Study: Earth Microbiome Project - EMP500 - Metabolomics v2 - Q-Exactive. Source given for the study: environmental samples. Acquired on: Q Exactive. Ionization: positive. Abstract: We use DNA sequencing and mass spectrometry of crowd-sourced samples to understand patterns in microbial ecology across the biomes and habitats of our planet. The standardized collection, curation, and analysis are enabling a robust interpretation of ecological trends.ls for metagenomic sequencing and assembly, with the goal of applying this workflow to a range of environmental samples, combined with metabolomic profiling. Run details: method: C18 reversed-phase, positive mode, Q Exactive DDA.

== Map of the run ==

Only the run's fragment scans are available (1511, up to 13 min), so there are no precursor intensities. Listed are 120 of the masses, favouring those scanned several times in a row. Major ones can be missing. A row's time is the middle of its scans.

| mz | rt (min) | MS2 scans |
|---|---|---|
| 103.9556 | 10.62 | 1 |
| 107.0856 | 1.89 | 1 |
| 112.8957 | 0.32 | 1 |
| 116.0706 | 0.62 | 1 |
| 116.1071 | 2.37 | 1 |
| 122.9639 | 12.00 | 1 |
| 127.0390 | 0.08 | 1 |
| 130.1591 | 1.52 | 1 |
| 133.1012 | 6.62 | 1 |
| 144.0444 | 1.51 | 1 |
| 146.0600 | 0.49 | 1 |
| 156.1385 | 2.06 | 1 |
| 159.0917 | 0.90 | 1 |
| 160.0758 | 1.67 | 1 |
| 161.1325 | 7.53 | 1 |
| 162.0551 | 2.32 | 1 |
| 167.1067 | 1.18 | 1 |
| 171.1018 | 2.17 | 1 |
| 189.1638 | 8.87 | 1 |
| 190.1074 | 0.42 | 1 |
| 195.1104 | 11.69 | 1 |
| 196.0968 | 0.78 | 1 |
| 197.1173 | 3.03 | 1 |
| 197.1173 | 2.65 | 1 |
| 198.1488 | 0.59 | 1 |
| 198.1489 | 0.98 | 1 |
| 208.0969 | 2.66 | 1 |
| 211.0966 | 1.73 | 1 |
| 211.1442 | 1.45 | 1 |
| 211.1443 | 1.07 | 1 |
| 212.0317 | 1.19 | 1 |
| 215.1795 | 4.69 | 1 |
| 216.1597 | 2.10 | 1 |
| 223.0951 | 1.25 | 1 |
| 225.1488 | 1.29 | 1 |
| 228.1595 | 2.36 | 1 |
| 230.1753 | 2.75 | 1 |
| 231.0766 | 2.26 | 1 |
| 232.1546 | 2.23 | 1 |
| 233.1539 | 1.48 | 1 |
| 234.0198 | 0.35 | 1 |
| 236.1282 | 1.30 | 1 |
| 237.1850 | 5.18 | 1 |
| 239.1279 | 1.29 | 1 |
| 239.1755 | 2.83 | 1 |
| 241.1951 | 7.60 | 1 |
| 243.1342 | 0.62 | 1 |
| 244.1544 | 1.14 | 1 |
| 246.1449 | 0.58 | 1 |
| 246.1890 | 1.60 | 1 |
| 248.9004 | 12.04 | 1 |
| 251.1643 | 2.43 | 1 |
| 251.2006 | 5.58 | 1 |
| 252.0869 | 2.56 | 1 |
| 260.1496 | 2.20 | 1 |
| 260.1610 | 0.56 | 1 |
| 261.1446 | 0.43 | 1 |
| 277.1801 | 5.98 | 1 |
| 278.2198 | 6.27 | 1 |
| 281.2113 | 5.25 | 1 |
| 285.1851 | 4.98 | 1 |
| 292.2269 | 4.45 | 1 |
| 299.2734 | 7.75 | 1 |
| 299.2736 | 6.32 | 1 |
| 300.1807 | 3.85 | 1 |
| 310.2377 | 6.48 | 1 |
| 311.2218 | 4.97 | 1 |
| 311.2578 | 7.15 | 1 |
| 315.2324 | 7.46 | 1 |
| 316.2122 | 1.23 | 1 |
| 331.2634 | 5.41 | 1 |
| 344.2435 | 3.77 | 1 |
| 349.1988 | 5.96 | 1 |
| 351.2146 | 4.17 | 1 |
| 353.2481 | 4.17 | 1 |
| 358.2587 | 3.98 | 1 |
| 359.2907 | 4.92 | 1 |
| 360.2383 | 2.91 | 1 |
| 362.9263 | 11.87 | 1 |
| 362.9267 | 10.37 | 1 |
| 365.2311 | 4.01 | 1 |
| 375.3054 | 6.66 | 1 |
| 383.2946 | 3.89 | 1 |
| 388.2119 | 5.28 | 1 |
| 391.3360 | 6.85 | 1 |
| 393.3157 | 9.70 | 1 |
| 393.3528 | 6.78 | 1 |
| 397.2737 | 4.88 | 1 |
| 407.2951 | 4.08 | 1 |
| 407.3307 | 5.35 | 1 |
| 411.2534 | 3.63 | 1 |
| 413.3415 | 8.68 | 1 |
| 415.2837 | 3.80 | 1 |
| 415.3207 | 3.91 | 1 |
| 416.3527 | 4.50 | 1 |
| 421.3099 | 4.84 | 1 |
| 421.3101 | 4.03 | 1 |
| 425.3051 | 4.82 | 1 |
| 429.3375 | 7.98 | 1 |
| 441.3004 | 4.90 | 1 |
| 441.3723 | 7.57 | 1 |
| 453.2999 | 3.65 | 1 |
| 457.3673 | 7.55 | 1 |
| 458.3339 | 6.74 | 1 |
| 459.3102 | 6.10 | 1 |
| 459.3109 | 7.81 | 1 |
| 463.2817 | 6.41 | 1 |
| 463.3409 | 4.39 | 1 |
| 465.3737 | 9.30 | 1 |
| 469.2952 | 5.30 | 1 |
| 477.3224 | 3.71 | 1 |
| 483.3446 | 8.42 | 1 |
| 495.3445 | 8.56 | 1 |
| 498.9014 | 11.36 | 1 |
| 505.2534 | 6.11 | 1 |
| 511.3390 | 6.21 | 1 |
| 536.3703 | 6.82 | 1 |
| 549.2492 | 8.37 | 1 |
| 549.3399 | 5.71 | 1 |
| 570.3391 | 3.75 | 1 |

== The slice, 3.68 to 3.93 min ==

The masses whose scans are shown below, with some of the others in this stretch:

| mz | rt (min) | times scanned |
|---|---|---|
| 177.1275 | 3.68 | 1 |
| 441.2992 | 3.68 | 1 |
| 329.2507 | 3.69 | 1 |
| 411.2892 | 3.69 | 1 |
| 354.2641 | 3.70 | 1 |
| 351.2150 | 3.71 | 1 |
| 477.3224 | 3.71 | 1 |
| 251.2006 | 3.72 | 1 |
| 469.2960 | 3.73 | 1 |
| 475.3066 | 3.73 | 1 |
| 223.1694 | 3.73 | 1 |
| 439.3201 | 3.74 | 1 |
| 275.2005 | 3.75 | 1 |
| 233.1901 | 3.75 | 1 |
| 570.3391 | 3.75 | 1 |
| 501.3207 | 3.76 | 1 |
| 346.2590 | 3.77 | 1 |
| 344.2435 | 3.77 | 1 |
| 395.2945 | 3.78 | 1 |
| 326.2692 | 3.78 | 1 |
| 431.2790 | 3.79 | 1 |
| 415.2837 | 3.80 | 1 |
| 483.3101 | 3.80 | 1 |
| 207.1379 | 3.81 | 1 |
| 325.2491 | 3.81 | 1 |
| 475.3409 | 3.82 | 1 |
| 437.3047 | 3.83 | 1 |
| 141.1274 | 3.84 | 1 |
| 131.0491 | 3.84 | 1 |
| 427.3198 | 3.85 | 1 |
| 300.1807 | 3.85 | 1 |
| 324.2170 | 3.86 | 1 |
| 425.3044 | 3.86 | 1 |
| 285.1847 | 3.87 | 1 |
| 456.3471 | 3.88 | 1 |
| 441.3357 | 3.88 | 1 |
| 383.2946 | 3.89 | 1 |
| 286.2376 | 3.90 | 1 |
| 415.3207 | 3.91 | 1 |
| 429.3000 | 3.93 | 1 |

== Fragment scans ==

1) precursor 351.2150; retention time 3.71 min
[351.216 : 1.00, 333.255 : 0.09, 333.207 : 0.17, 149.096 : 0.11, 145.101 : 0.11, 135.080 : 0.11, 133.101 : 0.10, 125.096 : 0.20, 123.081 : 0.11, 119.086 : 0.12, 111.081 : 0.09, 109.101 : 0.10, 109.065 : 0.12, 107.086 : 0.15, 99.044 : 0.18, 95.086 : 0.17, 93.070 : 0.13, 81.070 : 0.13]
Ion formula C20H31O5+; adduct and structure open. Confidence 1.00.
Peak formulas, by exact mass:
  m/z 81.070 C6H9+
  m/z 93.070 C7H9+
  m/z 95.086 C7H11+
  m/z 99.044 C5H7O2+
  m/z 107.086 C8H11+
  m/z 109.065 C7H9O+
  m/z 109.101 C8H13+
  m/z 111.081 C7H11O+
  m/z 119.086 C9H11+
  m/z 123.081 C8H11O+
  m/z 125.096 C8H13O+
  m/z 135.080 C9H11O+
  m/z 149.096 C10H13O+
  m/z 351.216 C20H31O5+ (precursor)

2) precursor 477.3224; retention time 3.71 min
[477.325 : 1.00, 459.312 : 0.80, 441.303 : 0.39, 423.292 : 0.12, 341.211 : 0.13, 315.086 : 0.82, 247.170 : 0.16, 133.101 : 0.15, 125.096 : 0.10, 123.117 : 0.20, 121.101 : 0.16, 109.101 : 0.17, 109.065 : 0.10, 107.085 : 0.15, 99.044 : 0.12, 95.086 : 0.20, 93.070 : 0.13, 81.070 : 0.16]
Mass differences fit H2O to 459.312, 3 H2O to 423.292. Fragments with one fitting formula: 125.096 C8H13O+, 109.101 C8H13+, 109.065 C7H9O+, 107.085 C8H11+, 99.044 C5H7O2+, 95.086 C7H11+, 93.070 C7H9+, 81.070 C6H9+.

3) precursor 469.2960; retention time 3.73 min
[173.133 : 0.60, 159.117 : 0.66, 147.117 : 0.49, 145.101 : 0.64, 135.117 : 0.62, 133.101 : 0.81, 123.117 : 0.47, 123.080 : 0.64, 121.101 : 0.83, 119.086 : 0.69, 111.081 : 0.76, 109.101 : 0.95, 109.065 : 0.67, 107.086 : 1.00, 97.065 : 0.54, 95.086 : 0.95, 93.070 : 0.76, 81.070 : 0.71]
Tentative composition C29H41O5+. Confidence 0.77.
Peak formulas, by exact mass:
  m/z 81.070 C6H9+
  m/z 93.070 C7H9+
  m/z 95.086 C7H11+
  m/z 97.065 C6H9O+
  m/z 107.086 C8H11+
  m/z 109.065 C7H9O+
  m/z 109.101 C8H13+
  m/z 111.081 C7H11O+
  m/z 119.086 C9H11+
  m/z 123.080 C8H11O+
  m/z 173.133 C13H17+

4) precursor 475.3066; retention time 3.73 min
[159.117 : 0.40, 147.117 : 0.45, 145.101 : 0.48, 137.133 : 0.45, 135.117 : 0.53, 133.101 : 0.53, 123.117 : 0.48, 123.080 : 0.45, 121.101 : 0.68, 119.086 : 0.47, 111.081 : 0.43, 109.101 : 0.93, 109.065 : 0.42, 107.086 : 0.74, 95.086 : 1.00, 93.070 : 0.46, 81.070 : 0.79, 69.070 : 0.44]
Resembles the [M+H-H2O]+ spectrum of Cucurbitacin IIb (CC(C)(O)CCC(=O)C(C)(O)C1C(O)CC2(C)C3CC=C4C(CC(O)C(O)C4(C)C)C3(C)C(=O)CC12C, m/z 503.3367); the precursor differs by -C2H4. That gives C28H43O6+. The link is tentative.
Peak formulas, by exact mass:
  m/z 69.070 C5H9+
  m/z 81.070 C6H9+
  m/z 93.070 C7H9+
  m/z 95.086 C7H11+
  m/z 107.086 C8H11+
  m/z 109.065 C7H9O+
  m/z 109.101 C8H13+
  m/z 111.081 C7H11O+
  m/z 119.086 C9H11+
  m/z 123.080 C8H11O+

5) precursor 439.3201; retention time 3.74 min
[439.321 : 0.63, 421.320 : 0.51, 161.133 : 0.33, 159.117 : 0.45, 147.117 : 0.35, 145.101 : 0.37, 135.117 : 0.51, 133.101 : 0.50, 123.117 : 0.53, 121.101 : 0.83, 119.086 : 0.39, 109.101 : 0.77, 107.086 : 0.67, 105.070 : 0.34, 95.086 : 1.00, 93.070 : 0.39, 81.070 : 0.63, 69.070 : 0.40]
Ion formula C29H43O3+; adduct and structure open. Confidence 0.99.
Peak formulas, by exact mass:
  m/z 69.070 C5H9+
  m/z 81.070 C6H9+
  m/z 93.070 C7H9+
  m/z 95.086 C7H11+
  m/z 105.070 C8H9+
  m/z 107.086 C8H11+
  m/z 109.101 C8H13+
  m/z 119.086 C9H11+
  m/z 439.321 C29H43O3+ (precursor)

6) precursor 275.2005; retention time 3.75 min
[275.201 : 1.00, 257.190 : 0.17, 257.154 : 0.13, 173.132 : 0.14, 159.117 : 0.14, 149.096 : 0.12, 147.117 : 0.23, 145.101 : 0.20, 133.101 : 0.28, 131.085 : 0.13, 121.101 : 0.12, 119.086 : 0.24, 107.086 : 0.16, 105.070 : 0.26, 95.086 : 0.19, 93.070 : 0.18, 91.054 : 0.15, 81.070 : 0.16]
Ion formula C18H27O2+; adduct and structure open. Confidence 1.00.
Peak formulas, by exact mass:
  m/z 81.070 C6H9+
  m/z 91.054 C7H7+
  m/z 93.070 C7H9+
  m/z 95.086 C7H11+
  m/z 105.070 C8H9+
  m/z 107.086 C8H11+
  m/z 119.086 C9H11+
  m/z 149.096 C10H13O+
  m/z 173.132 C13H17+
  m/z 257.190 C18H25O+ (H2O lost)
  m/z 275.201 C18H27O2+ (precursor)

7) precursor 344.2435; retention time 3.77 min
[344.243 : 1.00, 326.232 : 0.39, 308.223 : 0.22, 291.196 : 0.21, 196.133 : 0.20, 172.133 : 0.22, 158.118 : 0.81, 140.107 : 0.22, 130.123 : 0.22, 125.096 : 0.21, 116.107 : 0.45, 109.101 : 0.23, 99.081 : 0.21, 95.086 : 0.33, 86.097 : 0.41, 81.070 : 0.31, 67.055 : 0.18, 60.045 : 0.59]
Tentative composition C18H34NO5+. Confidence 0.84.
Peak formulas, by exact mass:
  m/z 60.045 C2H6NO+
  m/z 67.055 C5H7+
  m/z 81.070 C6H9+
  m/z 86.097 C5H12N+
  m/z 95.086 C7H11+
  m/z 99.081 C6H11O+
  m/z 109.101 C8H13+
  m/z 116.107 C6H14NO+
  m/z 125.096 C8H13O+
  m/z 130.123 C7H16NO+
  m/z 140.107 C8H14NO+
  m/z 158.118 C8H16NO2+
  m/z 172.133 C9H18NO2+
  m/z 196.133 C11H18NO2+
  m/z 291.196 C18H27O3+ (2 H2O + NH3 lost)
  m/z 308.223 C18H30NO3+ (2 H2O lost)
  m/z 344.243 C18H34NO5+ (precursor)

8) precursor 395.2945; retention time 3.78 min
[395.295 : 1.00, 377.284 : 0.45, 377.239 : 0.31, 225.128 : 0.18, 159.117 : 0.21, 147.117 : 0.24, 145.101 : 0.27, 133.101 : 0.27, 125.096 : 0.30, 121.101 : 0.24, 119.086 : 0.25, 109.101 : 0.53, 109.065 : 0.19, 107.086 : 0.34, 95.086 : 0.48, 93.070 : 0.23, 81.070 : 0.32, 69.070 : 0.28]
Ion formula C27H39O2+; adduct and structure open. Confidence 1.00.
Peak formulas, by exact mass:
  m/z 69.070 C5H9+
  m/z 81.070 C6H9+
  m/z 93.070 C7H9+
  m/z 95.086 C7H11+
  m/z 107.086 C8H11+
  m/z 109.065 C7H9O+
  m/z 109.101 C8H13+
  m/z 119.086 C9H11+
  m/z 125.096 C8H13O+
  m/z 225.128 C16H17O+
  m/z 377.284 C27H37O+ (H2O lost)
  m/z 395.295 C27H39O2+ (precursor)

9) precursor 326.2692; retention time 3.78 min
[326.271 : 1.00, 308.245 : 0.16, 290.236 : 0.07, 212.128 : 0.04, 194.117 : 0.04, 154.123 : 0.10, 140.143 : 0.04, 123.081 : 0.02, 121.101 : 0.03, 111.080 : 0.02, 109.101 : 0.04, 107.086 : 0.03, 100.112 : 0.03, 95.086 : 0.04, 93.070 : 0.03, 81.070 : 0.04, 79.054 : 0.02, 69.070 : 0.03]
Fragments with one fitting formula: 154.123 C9H16NO+, 140.143 C9H18N+, 123.081 C8H11O+, 111.080 C7H11O+, 109.101 C8H13+, 107.086 C8H11+, 100.112 C6H14N+, 95.086 C7H11+, 93.070 C7H9+, 81.070 C6H9+, 79.054 C6H7+, 69.070 C5H9+.

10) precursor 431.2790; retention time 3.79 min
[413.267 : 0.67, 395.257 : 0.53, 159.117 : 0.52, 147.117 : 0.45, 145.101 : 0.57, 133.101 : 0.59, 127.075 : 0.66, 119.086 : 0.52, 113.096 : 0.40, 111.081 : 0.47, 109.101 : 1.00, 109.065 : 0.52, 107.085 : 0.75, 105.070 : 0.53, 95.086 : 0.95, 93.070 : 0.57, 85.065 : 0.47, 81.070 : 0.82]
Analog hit: Bufalin | CC12CCC(O)CC1CCC1C2CCC2(C)C(c3ccc(=O)oc3)CCC12O | [M+H]+ | delta +44.0262 | +C2H4O. Likely C26H38O5, observed as [M+H]+. Treat the relationship as a lead only.
Peak formulas, by exact mass:
  m/z 81.070 C6H9+
  m/z 93.070 C7H9+
  m/z 95.086 C7H11+
  m/z 105.070 C8H9+
  m/z 107.085 C8H11+
  m/z 109.101 C8H13+
  m/z 111.081 C7H11O+
  m/z 119.086 C9H11+
  m/z 395.257 C26H35O3+ (2 H2O lost)

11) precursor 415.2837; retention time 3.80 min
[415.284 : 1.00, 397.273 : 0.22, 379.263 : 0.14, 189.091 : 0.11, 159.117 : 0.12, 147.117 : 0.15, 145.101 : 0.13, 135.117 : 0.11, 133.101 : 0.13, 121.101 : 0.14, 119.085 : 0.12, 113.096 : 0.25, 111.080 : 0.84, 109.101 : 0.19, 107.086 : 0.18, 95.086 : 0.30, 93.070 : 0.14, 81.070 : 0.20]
Ion formula C26H39O4+; adduct and structure open. Confidence 0.98.
Peak formulas, by exact mass:
  m/z 81.070 C6H9+
  m/z 93.070 C7H9+
  m/z 95.086 C7H11+
  m/z 107.086 C8H11+
  m/z 109.101 C8H13+
  m/z 111.080 C7H11O+
  m/z 113.096 C7H13O+
  m/z 119.085 C9H11+
  m/z 189.091 C12H13O2+
  m/z 379.263 C26H35O2+ (2 H2O lost)
  m/z 397.273 C26H37O3+ (H2O lost)
  m/z 415.284 C26H39O4+ (precursor)

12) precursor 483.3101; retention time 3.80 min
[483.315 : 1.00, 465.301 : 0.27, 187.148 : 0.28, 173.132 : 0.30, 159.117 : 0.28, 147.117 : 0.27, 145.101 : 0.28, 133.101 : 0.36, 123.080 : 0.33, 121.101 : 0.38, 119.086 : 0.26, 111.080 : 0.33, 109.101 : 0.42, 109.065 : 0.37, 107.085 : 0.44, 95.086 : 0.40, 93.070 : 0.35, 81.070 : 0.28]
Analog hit: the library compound | CC1(C(=O)O)CCC2(C)CCC3(C)C(=C2C1)CC(=O)C1C2(C)CCC(=O)C(C)(C)C2CCC13C | [M+H]+ | delta +13.9793 | +O -H2. Ion C30H43O5+, neutral C30H42O5. The formula is firmer than the structure.
Peak formulas, by exact mass:
  m/z 81.070 C6H9+
  m/z 93.070 C7H9+
  m/z 95.086 C7H11+
  m/z 107.085 C8H11+
  m/z 109.065 C7H9O+
  m/z 109.101 C8H13+
  m/z 119.086 C9H11+
  m/z 123.080 C8H11O+
  m/z 173.132 C13H17+
  m/z 187.148 C14H19+
  m/z 465.301 C30H41O4+ (H2O lost)
  m/z 483.315 C30H43O5+ (precursor)

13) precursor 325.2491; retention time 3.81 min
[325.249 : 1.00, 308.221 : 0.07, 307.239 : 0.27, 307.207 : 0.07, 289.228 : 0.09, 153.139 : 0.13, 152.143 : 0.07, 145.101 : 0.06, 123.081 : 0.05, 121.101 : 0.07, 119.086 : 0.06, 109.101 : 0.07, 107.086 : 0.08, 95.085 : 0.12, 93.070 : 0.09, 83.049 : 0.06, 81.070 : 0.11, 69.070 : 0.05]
Tentative composition C18H33N2O3+. Confidence 0.80.
Peak formulas, by exact mass:
  m/z 69.070 C5H9+
  m/z 81.070 C6H9+
  m/z 83.049 C5H7O+
  m/z 93.070 C7H9+
  m/z 95.085 C7H11+
  m/z 107.086 C8H11+
  m/z 109.101 C8H13+
  m/z 119.086 C9H11+
  m/z 123.081 C8H11O+
  m/z 152.143 C10H18N+
  m/z 153.139 C9H17N2+
  m/z 289.228 C18H29N2O+ (2 H2O lost)
  m/z 307.239 C18H31N2O2+ (H2O lost)
  m/z 308.221 C18H30NO3+ (NH3 lost)
  m/z 325.249 C18H33N2O3+ (precursor)

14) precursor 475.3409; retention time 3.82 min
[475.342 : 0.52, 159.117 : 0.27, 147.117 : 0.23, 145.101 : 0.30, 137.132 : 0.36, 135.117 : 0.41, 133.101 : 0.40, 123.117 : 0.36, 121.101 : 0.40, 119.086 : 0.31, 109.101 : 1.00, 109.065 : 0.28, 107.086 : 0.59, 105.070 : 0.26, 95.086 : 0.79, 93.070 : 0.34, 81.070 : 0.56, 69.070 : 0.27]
Ion formula C29H47O5+; adduct and structure open. Confidence 0.98.
Peak formulas, by exact mass:
  m/z 69.070 C5H9+
  m/z 81.070 C6H9+
  m/z 93.070 C7H9+
  m/z 95.086 C7H11+
  m/z 105.070 C8H9+
  m/z 107.086 C8H11+
  m/z 109.065 C7H9O+
  m/z 109.101 C8H13+
  m/z 119.086 C9H11+
  m/z 137.132 C10H17+
  m/z 475.342 C29H47O5+ (precursor)

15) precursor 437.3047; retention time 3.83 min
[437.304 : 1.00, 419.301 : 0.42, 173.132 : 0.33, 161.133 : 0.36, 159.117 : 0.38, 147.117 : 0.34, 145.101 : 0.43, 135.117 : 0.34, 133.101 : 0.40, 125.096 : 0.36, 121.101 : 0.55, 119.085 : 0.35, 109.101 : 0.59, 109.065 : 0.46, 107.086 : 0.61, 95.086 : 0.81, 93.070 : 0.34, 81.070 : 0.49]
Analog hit: enoxolone | CC1(C(=O)O)CCC2(C)CCC3(C)C(=CC(=O)C4C5(C)CCC(O)C(C)(C)C5CCC43C)C2C1 | [M+H-H2O]+ | delta -16.0313 | -CH4. That gives C29H41O3+. The link is tentative.
Peak formulas, by exact mass:
  m/z 81.070 C6H9+
  m/z 93.070 C7H9+
  m/z 95.086 C7H11+
  m/z 107.086 C8H11+
  m/z 109.065 C7H9O+
  m/z 109.101 C8H13+
  m/z 119.085 C9H11+
  m/z 173.132 C13H17+
  m/z 437.304 C29H41O3+ (precursor)

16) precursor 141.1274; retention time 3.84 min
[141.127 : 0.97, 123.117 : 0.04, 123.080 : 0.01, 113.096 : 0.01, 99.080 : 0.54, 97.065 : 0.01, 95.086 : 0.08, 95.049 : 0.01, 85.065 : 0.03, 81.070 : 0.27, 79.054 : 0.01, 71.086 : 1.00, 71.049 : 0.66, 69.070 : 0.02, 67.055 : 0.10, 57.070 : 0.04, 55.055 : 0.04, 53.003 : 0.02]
Ion formula C9H17O+; adduct and structure open. Confidence 1.00.
Peak formulas, by exact mass:
  m/z 67.055 C5H7+ (C4H10O lost)
  m/z 71.049 C4H7O+ (C5H10 lost)
  m/z 71.086 C5H11+ (C4H6O lost)
  m/z 81.070 C6H9+ (C3H8O lost)
  m/z 95.086 C7H11+ (C2H6O lost)
  m/z 99.080 C6H11O+ (C3H6 lost)
  m/z 141.127 C9H17O+ (precursor)

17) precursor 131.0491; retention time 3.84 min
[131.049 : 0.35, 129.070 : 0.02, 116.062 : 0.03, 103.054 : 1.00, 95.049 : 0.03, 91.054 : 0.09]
Ion formula C9H7O+; adduct and structure open. Confidence 1.00.
Candidates for C9H8O2 [M+H-H2O]+, with the chance of each:
  Cinnamic acid, O=C(O)C=Cc1ccccc1, p=22%
  other, p=78%
Peak formulas, by exact mass:
  m/z 103.054 C8H7+ (CO lost)
  m/z 131.049 C9H7O+ (precursor)

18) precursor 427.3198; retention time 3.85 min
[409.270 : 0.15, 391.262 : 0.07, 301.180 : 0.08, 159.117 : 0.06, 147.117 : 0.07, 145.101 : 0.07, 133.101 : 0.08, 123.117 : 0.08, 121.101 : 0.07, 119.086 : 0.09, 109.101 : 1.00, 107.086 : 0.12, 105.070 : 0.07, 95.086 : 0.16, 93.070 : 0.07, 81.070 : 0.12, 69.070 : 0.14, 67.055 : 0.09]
Ion formula C28H43O3+; adduct and structure open. Confidence 0.99.
Peak formulas, by exact mass:
  m/z 67.055 C5H7+
  m/z 69.070 C5H9+
  m/z 81.070 C6H9+
  m/z 93.070 C7H9+
  m/z 95.086 C7H11+
  m/z 105.070 C8H9+
  m/z 107.086 C8H11+
  m/z 109.101 C8H13+
  m/z 119.086 C9H11+
  m/z 301.180 C19H25O3+

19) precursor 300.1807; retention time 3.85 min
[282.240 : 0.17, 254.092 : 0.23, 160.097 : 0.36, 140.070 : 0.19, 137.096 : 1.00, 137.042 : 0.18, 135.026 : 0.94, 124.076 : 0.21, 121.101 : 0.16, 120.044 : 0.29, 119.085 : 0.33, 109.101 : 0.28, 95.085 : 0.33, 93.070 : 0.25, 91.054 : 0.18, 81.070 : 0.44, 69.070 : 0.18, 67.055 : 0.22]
Fragments with one fitting formula: 160.097 C7H14NO3+, 140.070 C7H10NO2+, 137.096 C9H13O+, 124.076 C7H10NO+, 119.085 C9H11+, 109.101 C8H13+, 95.085 C7H11+, 93.070 C7H9+, 91.054 C7H7+, 81.070 C6H9+, 69.070 C5H9+, 67.055 C5H7+. Commonly read as 91.054 (benzyl or tropylium), though other structures fit.

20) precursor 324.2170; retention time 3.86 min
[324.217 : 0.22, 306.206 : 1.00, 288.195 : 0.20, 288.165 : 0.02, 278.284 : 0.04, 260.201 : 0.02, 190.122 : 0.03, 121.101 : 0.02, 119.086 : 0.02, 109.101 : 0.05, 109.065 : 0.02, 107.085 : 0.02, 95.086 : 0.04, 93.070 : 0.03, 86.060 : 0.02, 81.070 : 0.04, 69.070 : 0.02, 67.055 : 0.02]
Ion C18H30NO4+, likely [M+H]+ of C18H29NO4; structure open. Confidence 0.93.
Peak formulas, by exact mass:
  m/z 81.070 C6H9+
  m/z 95.086 C7H11+
  m/z 109.101 C8H13+
  m/z 288.195 C18H26NO2+ (2 H2O lost)
  m/z 306.206 C18H28NO3+ (H2O lost)
  m/z 324.217 C18H30NO4+ (precursor)

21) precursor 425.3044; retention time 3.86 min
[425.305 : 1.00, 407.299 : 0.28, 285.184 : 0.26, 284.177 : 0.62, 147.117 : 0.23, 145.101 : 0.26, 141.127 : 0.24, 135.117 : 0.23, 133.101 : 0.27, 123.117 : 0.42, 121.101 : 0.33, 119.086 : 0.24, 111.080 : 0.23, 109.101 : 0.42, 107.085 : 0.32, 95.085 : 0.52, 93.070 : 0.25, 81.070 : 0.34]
Ion formula C28H41O3+; adduct and structure open. Confidence 1.00.
Peak formulas, by exact mass:
  m/z 81.070 C6H9+
  m/z 93.070 C7H9+
  m/z 95.085 C7H11+
  m/z 107.085 C8H11+
  m/z 109.101 C8H13+
  m/z 111.080 C7H11O+
  m/z 119.086 C9H11+
  m/z 141.127 C9H17O+
  m/z 284.177 C19H24O2+•
  m/z 285.184 C19H25O2+
  m/z 425.305 C28H41O3+ (precursor)

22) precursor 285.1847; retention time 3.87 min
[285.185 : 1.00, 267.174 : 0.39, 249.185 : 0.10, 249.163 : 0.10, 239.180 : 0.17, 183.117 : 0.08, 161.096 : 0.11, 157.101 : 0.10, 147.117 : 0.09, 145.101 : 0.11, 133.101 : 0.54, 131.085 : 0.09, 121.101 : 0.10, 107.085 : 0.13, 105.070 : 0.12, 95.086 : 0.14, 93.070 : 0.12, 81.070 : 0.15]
Ion formula C19H25O2+; adduct and structure open. Confidence 1.00.
Peak formulas, by exact mass:
  m/z 81.070 C6H9+
  m/z 93.070 C7H9+
  m/z 95.086 C7H11+
  m/z 105.070 C8H9+
  m/z 107.085 C8H11+
  m/z 157.101 C12H13+
  m/z 161.096 C11H13O+
  m/z 183.117 C14H15+
  m/z 239.180 C18H23+ (CH2O2 lost)
  m/z 249.163 C19H21+ (2 H2O lost)
  m/z 267.174 C19H23O+ (H2O lost)
  m/z 285.185 C19H25O2+ (precursor)

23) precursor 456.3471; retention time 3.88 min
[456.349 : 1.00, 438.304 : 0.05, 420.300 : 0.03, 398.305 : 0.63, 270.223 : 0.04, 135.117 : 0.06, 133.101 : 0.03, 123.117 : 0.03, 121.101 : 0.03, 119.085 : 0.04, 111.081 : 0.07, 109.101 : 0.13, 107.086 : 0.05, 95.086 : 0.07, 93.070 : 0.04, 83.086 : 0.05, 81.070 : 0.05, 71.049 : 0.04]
Tentative composition C29H46NO3+. Confidence 0.80.
Peak formulas, by exact mass:
  m/z 71.049 C4H7O+
  m/z 81.070 C6H9+
  m/z 83.086 C6H11+
  m/z 93.070 C7H9+
  m/z 95.086 C7H11+
  m/z 107.086 C8H11+
  m/z 109.101 C8H13+
  m/z 111.081 C7H11O+
  m/z 119.085 C9H11+
  m/z 270.223 C19H28N+
  m/z 398.305 C26H40NO2+ (C3H6O lost)
  m/z 456.349 C29H46NO3+ (precursor)

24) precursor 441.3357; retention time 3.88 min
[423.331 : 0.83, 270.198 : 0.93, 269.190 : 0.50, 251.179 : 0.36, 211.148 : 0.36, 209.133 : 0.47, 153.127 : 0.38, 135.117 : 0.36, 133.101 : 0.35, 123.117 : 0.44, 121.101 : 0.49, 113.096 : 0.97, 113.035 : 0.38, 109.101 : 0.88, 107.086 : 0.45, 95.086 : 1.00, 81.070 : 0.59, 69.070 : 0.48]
Fragments with one fitting formula: 153.127 C10H17O+, 113.096 C7H13O+, 113.035 C4H5N2O2+, 109.101 C8H13+, 107.086 C8H11+, 95.086 C7H11+, 81.070 C6H9+, 69.070 C5H9+.

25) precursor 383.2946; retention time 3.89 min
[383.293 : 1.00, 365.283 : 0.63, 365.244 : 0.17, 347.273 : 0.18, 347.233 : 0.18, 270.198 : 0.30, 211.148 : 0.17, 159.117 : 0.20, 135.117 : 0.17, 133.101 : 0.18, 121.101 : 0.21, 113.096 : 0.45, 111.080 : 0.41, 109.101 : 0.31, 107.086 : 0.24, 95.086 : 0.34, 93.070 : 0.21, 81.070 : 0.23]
Ion formula C26H39O2+; adduct and structure open. Confidence 1.00.
Peak formulas, by exact mass:
  m/z 81.070 C6H9+
  m/z 93.070 C7H9+
  m/z 95.086 C7H11+
  m/z 107.086 C8H11+
  m/z 109.101 C8H13+
  m/z 111.080 C7H11O+
  m/z 113.096 C7H13O+
  m/z 211.148 C16H19+
  m/z 270.198 C19H26O+•
  m/z 347.273 C26H35+ (2 H2O lost)
  m/z 365.283 C26H37O+ (H2O lost)
  m/z 383.293 C26H39O2+ (precursor)

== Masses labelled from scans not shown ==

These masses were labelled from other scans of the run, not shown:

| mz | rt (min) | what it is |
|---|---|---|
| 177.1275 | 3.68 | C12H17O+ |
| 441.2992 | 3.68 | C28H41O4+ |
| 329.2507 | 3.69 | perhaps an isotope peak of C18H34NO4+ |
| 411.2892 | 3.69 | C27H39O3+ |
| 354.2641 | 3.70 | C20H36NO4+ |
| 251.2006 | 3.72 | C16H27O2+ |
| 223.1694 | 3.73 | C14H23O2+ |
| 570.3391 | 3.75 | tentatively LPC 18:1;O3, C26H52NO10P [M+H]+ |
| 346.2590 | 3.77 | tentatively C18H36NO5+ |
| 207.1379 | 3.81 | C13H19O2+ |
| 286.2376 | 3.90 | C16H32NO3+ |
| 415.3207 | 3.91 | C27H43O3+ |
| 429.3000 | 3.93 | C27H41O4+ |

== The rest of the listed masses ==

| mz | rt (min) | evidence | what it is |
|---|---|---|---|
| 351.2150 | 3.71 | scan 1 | C20H31O5+ |
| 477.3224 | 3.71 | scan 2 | unknown |
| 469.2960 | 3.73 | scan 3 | tentatively C29H41O5+ |
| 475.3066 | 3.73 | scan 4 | C28H43O6+ |
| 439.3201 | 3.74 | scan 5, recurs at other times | C29H43O3+ (perhaps background, or a peak's tail) |
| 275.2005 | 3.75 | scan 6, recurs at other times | C18H27O2+ (perhaps background, or a peak's tail) |
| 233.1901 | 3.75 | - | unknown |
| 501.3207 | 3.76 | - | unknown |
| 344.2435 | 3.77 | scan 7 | tentatively C18H34NO5+ |
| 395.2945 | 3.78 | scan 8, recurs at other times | C27H39O2+ (perhaps background, or a peak's tail) |
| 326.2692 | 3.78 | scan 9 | unknown |
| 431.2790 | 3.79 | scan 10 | probably C26H38O5 [M+H]+ |
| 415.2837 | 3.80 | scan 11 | C26H39O4+ |
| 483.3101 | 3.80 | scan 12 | probably C30H42O5 [M+H]+ |
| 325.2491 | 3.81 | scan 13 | tentatively C18H33N2O3+ |
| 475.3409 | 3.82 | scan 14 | C29H47O5+ |
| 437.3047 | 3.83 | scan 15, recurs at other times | C29H41O3+ (perhaps background, or a peak's tail) |
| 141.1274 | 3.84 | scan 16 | C9H17O+ |
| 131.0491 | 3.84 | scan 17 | C9H7O+ |
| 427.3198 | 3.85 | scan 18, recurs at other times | C28H43O3+ (perhaps background, or a peak's tail) |
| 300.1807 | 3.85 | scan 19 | unknown |
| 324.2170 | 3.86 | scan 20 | probably C18H29NO4 [M+H]+ |
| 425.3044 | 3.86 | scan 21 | C28H41O3+ |
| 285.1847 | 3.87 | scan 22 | C19H25O2+ |
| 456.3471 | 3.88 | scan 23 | tentatively C29H46NO3+ |
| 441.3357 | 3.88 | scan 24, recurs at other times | unknown (perhaps background, or a peak's tail) |
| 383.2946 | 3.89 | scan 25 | C26H39O2+ |